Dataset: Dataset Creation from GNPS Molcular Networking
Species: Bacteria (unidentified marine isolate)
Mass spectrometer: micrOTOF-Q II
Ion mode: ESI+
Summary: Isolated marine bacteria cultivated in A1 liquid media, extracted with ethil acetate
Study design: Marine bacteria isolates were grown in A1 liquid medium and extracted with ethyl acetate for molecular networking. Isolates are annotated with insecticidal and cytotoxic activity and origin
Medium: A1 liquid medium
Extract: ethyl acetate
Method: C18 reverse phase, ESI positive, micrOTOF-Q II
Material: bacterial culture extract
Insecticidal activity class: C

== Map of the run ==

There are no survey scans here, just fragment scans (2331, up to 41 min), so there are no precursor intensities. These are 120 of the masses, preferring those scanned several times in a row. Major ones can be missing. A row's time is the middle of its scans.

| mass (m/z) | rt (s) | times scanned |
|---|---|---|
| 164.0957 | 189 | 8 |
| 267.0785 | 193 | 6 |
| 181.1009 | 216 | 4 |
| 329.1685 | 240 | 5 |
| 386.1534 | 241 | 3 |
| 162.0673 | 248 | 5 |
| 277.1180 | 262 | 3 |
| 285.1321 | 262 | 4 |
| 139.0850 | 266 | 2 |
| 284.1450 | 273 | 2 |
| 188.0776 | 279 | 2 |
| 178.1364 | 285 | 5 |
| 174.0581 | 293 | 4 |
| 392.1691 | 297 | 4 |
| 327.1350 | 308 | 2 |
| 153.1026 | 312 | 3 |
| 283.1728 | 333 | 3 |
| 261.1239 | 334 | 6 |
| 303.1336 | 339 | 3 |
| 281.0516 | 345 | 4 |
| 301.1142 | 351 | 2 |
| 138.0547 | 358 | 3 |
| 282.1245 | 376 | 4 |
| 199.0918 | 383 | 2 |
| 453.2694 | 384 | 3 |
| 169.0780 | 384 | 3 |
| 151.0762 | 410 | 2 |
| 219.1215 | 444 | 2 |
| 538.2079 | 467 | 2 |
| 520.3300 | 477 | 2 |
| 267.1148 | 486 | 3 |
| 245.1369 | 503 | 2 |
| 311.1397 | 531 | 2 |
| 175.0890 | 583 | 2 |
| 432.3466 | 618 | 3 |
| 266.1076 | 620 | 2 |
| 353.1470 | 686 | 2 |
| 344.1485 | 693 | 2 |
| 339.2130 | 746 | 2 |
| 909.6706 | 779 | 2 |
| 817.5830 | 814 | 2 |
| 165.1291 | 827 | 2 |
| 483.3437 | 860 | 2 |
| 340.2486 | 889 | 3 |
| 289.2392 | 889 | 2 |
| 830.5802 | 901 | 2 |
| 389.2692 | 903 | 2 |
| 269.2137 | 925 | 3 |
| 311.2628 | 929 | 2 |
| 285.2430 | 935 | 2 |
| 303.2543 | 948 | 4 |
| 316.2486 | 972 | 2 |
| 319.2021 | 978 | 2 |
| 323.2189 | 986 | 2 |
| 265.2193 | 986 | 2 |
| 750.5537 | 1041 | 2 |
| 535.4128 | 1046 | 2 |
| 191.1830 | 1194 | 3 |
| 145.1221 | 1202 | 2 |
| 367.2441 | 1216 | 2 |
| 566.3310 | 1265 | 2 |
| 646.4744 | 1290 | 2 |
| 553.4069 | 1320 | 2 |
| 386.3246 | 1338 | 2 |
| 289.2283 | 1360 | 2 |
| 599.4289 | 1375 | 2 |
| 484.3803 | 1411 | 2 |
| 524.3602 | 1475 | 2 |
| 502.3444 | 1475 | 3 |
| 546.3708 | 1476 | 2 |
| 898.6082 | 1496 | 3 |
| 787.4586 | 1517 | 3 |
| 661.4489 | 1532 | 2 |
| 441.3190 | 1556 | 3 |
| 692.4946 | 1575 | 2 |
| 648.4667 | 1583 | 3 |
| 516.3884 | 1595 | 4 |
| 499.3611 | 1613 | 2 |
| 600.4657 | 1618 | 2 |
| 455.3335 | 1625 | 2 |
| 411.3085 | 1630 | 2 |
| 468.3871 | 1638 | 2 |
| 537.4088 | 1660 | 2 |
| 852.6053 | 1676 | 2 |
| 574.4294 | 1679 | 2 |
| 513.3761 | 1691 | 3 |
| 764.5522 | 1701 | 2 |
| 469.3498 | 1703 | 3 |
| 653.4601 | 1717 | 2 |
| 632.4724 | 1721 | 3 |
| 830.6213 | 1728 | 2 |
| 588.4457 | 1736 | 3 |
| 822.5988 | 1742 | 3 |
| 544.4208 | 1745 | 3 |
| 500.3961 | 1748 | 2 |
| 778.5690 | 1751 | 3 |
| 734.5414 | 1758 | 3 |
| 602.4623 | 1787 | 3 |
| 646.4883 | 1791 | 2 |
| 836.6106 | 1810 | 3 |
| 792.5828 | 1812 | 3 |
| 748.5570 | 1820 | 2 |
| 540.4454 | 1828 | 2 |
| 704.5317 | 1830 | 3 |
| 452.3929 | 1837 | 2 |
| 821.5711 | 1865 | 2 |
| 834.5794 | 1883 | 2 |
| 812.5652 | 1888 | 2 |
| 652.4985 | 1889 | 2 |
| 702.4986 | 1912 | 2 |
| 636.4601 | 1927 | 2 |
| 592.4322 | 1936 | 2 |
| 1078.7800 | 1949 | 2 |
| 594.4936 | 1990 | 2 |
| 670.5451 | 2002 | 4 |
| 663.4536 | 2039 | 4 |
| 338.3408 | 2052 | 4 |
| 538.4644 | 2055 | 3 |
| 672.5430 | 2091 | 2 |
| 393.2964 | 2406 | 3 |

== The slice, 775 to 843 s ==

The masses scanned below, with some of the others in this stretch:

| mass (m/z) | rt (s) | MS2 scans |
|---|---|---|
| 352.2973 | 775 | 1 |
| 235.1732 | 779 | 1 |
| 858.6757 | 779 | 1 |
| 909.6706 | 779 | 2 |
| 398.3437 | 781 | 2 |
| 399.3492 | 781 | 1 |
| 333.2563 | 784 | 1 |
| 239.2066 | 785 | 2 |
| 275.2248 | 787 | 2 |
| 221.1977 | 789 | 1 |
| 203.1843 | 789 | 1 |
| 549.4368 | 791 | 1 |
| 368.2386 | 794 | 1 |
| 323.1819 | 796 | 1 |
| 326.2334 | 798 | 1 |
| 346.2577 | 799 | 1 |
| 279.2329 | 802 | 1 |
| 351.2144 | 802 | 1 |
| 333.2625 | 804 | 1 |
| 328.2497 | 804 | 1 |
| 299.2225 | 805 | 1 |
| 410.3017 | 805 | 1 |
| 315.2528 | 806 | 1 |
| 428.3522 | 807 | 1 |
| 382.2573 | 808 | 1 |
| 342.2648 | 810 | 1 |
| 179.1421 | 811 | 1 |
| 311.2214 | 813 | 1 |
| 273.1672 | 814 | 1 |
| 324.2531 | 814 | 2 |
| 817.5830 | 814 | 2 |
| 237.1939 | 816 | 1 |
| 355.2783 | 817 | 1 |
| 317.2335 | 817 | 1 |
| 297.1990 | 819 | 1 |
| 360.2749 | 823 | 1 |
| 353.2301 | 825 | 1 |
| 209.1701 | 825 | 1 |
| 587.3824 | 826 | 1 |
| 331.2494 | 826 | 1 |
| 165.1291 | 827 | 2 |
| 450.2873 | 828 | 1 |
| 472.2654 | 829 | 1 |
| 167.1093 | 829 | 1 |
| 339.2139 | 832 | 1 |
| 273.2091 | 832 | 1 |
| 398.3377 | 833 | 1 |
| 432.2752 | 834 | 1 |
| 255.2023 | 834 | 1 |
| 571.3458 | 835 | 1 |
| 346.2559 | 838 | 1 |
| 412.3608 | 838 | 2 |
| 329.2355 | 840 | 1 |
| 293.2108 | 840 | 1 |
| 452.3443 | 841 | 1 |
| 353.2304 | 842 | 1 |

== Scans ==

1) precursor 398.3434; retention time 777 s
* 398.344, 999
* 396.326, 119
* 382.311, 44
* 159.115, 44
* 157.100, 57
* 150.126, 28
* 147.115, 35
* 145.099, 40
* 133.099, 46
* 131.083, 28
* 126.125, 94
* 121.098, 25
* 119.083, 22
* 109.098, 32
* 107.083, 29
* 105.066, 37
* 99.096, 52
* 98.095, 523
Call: Likely formula C27H43NO ([M+H]+, ion C27H44NO+). Class: Steroids and steroid derivatives.
Peak assignments:
- m/z 98.095 C6H12N+
- m/z 131.083 C10H11+
- m/z 133.099 C10H13+
- m/z 145.099 C11H13+
- m/z 147.115 C11H15+
- m/z 150.126 C10H16N+
- m/z 157.100 C12H13+
- m/z 159.115 C12H15+
- m/z 382.311 C26H40NO+
- m/z 398.344 precursor
Possible structures for C27H43NO [M+H]+ (probability):
- CC1CCC2C(C)C3C(CC4C5CCC6=CC(O)CCC6(C)C5CCC43C)N2C1 0.27
- other 0.73

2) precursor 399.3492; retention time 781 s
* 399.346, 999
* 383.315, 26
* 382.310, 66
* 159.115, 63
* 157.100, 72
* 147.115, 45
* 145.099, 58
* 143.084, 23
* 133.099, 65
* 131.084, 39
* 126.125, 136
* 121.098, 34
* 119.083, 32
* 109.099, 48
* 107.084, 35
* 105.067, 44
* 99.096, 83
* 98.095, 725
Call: Low-mass fragments fit 126.125 C8H16N+, 98.095 C6H12N+.

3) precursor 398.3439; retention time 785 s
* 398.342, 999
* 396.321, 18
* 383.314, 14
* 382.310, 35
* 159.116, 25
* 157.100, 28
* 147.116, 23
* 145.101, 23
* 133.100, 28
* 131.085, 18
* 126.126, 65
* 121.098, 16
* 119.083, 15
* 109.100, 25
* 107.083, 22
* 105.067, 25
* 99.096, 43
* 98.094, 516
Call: Likely formula C27H43NO ([M+H]+, ion C27H44NO+). Class: Steroids and steroid derivatives.
Peak assignments:
- m/z 98.094 C6H12N+
- m/z 109.100 C8H13+
- m/z 126.126 C8H16N+
- m/z 133.100 C10H13+
- m/z 145.101 C11H13+
- m/z 147.116 C11H15+
- m/z 157.100 C12H13+
- m/z 159.116 C12H15+
- m/z 382.310 C26H40NO+
- m/z 398.342 precursor
Possible structures for C27H43NO [M+H]+ (probability):
- CC1CCC2C(C)C3C(CC4C5CCC6=CC(O)CCC6(C)C5CCC43C)N2C1 0.27
- other 0.73

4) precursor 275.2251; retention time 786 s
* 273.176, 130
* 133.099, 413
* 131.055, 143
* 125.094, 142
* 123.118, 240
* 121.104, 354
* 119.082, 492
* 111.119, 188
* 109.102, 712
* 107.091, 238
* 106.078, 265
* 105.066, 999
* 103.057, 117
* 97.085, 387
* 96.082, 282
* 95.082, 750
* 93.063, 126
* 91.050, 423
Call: Unknown.

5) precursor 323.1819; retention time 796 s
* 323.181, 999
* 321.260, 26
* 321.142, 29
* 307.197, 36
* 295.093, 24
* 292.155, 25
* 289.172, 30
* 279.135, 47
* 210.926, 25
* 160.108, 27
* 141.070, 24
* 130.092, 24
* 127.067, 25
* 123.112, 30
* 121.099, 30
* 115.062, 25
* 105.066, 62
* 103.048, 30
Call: Low-mass fragments fit 103.048 C3H7N2O2+.

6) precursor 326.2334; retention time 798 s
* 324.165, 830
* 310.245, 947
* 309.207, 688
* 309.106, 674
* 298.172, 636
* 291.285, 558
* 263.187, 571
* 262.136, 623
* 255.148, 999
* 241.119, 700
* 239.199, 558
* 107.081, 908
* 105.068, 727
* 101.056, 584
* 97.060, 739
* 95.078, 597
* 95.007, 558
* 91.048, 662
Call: Best ion formula, uncertain: C18H32NO4+. Some main peaks are unassigned, so the spectrum may be mixed.

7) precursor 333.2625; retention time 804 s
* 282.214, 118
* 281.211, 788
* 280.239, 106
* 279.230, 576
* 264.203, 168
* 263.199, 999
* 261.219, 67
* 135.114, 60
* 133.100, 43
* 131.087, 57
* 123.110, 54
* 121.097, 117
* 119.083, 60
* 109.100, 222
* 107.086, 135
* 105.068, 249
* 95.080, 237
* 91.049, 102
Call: Ranked ion formulas (unconfirmed): C18H37O5+ 0.46. Losses from the precursor: 3 H2O to 279.230. Low-mass fragments fit 107.086 C8H11+.

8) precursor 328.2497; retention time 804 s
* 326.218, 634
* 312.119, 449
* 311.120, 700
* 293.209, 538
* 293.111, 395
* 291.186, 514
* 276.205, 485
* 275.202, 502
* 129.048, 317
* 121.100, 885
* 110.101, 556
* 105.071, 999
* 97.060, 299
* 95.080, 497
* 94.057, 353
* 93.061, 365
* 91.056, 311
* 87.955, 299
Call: Losses from the precursor: H2O + NH3 to 293.209.

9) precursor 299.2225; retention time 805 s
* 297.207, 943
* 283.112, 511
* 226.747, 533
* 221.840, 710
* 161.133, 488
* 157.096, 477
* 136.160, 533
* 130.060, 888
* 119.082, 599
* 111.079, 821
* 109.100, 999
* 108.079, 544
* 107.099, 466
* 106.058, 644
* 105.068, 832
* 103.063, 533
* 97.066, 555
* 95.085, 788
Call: Best ion formula, uncertain: C17H31O4+. Some main peaks are unassigned, so the spectrum may be mixed.

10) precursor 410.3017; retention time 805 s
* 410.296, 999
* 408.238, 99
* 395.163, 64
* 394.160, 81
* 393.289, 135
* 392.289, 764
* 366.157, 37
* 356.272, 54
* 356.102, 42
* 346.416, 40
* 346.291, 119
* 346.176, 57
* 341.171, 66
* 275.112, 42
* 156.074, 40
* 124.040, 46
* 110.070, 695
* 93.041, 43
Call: Best ion formula, uncertain: C22H40N3O4+.
Peak assignments:
- m/z 110.070 C5H8N3+
- m/z 124.040 C6H6NO2+
- m/z 356.272 C22H34N3O+
- m/z 392.289 C22H38N3O3+
- m/z 410.296 precursor
Possible structures for C22H39N3O4 [M+H]+ (probability):
- 3-hydroxyhexadecanoyl histidine, CCCCCCCCCCCCCC(O)CC(=O)NC(Cc1cnc[nH]1)C(=O)O (in silico) 0.11
- CCCCCCCCCCCCCCC(O)C(=O)NC(Cc1cnc[nH]1)C(=O)O (in silico) 0.05
- other 0.84

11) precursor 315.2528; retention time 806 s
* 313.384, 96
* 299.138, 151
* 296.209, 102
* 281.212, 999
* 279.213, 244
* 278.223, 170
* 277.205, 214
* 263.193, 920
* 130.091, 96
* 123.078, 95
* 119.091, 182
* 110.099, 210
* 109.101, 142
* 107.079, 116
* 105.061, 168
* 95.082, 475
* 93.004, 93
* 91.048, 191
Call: Best ion formula, uncertain: C18H35O4+. This spectrum alone may not be enough to confirm it. Some main peaks are unassigned, so the spectrum may be mixed.

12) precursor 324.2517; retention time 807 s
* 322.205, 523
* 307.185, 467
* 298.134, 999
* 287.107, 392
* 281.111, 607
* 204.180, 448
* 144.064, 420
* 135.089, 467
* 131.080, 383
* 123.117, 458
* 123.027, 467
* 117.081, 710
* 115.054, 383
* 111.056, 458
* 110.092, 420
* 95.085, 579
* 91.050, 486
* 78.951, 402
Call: Low-mass fragments fit 123.117 C9H15+, 111.056 C5H7N2O+.

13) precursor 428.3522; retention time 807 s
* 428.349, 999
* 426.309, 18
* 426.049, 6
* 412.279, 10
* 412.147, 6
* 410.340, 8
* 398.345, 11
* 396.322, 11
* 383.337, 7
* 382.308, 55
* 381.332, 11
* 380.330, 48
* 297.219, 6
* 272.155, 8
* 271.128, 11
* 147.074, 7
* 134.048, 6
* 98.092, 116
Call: Losses from the precursor: C2H6O to 382.308. Low-mass fragments fit 147.074 C5H11N2O3+.

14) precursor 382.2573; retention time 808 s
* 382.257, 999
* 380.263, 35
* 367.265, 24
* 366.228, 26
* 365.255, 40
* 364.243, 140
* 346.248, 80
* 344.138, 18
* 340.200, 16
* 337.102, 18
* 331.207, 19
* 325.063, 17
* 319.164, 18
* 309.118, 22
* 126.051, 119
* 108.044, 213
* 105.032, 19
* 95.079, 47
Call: Best ion formula, uncertain: C19H37NNaO5+. This ion alone may not settle the call.
Peak assignments:
- m/z 108.044 C6H6NO+
- m/z 126.051 C4H9NNaO2+
- m/z 364.243 C19H35NNaO4+
- m/z 382.257 precursor

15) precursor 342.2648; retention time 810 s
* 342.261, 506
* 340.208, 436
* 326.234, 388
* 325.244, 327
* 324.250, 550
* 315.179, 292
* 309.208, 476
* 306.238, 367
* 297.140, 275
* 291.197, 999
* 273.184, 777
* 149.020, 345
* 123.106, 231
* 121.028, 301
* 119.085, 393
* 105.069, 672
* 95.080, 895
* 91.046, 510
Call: Losses from the precursor: H2O to 324.250.

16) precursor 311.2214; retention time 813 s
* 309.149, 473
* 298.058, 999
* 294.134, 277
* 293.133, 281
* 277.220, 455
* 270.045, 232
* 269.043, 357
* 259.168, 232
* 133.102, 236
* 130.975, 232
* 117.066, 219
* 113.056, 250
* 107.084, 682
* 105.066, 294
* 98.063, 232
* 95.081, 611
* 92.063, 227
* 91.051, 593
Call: Not annotated.

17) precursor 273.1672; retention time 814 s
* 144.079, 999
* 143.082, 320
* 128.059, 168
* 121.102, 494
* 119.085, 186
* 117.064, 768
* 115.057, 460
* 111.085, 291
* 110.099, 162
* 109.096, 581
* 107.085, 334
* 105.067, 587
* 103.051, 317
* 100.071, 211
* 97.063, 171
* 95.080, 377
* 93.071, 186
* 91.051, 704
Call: Low-mass fragments fit 121.102 C9H13+, 93.071 C7H9+.

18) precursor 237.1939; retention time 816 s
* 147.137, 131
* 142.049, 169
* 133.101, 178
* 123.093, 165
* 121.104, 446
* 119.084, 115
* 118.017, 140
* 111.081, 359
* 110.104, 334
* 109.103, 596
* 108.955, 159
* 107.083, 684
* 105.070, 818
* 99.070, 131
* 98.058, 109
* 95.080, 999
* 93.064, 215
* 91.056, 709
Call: Unassigned.

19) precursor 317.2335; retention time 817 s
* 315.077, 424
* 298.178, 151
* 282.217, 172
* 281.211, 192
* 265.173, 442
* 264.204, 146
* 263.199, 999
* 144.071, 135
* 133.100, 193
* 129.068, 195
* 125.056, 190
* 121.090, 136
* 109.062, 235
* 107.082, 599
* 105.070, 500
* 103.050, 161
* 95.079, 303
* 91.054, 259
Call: Losses from the precursor: 2 H2O to 281.211, 3 H2O to 263.199.

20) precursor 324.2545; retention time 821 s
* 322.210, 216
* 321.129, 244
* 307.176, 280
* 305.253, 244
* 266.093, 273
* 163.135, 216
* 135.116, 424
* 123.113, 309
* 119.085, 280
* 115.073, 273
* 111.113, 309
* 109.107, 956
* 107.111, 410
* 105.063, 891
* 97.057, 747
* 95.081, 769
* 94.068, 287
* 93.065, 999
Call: Best ion formula, uncertain: C19H34NO3+. Some main peaks are unassigned, so the spectrum may be mixed.

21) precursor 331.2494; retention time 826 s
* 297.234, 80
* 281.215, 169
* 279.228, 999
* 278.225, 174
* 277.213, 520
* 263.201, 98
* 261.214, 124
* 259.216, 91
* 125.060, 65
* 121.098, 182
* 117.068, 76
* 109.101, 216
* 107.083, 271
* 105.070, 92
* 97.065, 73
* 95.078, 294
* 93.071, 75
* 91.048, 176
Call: Ranked ion formulas (unconfirmed): C18H35O5+ 0.37. Low-mass fragments fit 109.101 C8H13+, 93.071 C7H9+.

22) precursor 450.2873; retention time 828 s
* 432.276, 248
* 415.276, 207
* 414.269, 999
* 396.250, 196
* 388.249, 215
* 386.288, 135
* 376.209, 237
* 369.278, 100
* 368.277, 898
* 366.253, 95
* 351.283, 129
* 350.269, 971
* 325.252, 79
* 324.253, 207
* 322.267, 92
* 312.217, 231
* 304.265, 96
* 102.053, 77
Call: Best ion formula, uncertain: C25H40NO6+.
Peak assignments:
- m/z 102.053 C4H8NO2+
- m/z 304.265 C20H34NO+
- m/z 312.217 C17H30NO4+
- m/z 324.253 C19H34NO3+
- m/z 325.252 C23H33O+
- m/z 350.269 C21H36NO3+
- m/z 368.277 C21H38NO4+
- m/z 376.209 C21H30NO5+
- m/z 388.249 C23H34NO4+
- m/z 396.250 C25H34NO3+
- m/z 432.276 C25H38NO5+

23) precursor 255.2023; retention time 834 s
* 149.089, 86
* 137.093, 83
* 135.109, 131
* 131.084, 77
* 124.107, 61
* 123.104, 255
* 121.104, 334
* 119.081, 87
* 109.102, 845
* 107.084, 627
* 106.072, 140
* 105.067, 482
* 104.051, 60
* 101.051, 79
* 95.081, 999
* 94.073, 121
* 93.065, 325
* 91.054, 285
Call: No annotation.

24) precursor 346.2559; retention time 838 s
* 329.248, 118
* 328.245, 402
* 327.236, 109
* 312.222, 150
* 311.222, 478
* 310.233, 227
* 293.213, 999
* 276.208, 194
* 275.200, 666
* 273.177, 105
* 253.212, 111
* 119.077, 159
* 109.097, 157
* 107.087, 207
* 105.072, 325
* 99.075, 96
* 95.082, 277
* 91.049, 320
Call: Ranked ion formulas (unconfirmed): C18H36NO5+ 0.65. If right, neutral C18H35NO5, [M+H]+. Under C18H36NO5+: peaks explained: 328.245 C18H34NO4+, 311.222 C18H31O4+, 310.233 C18H32NO3+, 293.213 C18H29O3+, 275.200 C18H27O2+, 107.087 C8H11+. Losses from the precursor: H2O to 328.245, 2 H2O to 310.233.

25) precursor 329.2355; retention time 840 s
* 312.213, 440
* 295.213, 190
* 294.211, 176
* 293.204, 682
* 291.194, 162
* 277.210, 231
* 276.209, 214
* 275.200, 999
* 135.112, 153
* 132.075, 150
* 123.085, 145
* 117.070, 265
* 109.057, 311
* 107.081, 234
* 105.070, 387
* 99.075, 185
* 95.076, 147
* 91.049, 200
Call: Losses from the precursor: 3 H2O to 275.200.

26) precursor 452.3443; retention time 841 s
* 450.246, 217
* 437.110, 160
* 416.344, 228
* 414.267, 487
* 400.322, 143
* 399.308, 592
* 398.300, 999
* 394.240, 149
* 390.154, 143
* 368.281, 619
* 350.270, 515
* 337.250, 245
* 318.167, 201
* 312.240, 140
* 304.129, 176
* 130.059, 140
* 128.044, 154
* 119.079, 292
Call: Low-mass fragments fit 119.079 C4H11N2O2+.

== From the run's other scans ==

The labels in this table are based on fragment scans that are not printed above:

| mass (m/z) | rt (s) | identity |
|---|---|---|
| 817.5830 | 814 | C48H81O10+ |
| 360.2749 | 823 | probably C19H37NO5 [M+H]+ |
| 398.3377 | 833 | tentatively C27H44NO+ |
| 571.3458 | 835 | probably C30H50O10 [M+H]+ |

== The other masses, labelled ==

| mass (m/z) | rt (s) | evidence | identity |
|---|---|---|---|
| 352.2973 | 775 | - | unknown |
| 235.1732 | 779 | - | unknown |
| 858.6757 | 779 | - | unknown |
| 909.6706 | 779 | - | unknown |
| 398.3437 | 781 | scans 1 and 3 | probably C27H43NO [M+H]+ |
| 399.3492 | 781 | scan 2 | unknown |
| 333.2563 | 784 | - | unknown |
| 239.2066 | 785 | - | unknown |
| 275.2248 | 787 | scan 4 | unknown |
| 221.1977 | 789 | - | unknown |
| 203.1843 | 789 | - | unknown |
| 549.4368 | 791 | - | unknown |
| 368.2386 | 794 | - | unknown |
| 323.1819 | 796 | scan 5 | unknown |
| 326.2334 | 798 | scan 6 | tentatively C18H32NO4+ (the spectrum may be mixed) |
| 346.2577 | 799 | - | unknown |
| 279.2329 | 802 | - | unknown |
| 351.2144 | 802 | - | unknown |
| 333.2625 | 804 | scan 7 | unknown |
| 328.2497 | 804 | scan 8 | unknown |
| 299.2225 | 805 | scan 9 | tentatively C17H31O4+ (the spectrum may be mixed) |
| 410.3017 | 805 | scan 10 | tentatively C22H40N3O4+ |
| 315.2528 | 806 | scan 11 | tentatively C18H35O4+ (the spectrum may be mixed) |
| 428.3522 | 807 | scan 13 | unknown |
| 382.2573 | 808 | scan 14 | tentatively C19H37NNaO5+ |
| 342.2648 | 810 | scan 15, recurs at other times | unknown (perhaps background, or a peak's tail) |
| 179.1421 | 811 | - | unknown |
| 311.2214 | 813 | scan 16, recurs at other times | unknown (perhaps background, or a peak's tail) |
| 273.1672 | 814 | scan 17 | unknown |
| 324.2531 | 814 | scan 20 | tentatively C19H34NO3+ (the spectrum may be mixed) |
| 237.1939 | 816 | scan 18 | unknown |
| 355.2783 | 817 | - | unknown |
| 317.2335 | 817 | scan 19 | unknown |
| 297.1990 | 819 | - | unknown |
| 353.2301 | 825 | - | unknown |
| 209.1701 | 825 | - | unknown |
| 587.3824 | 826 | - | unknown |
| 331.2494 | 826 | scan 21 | unknown |
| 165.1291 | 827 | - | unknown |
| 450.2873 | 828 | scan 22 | tentatively C25H40NO6+ |
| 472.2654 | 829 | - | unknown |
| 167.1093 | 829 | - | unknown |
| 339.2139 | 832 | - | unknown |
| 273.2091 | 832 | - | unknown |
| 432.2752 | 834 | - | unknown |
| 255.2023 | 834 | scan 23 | unknown |
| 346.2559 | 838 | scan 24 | unknown |
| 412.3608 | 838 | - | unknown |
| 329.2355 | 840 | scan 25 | unknown |
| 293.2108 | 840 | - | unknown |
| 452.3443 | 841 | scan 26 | unknown |
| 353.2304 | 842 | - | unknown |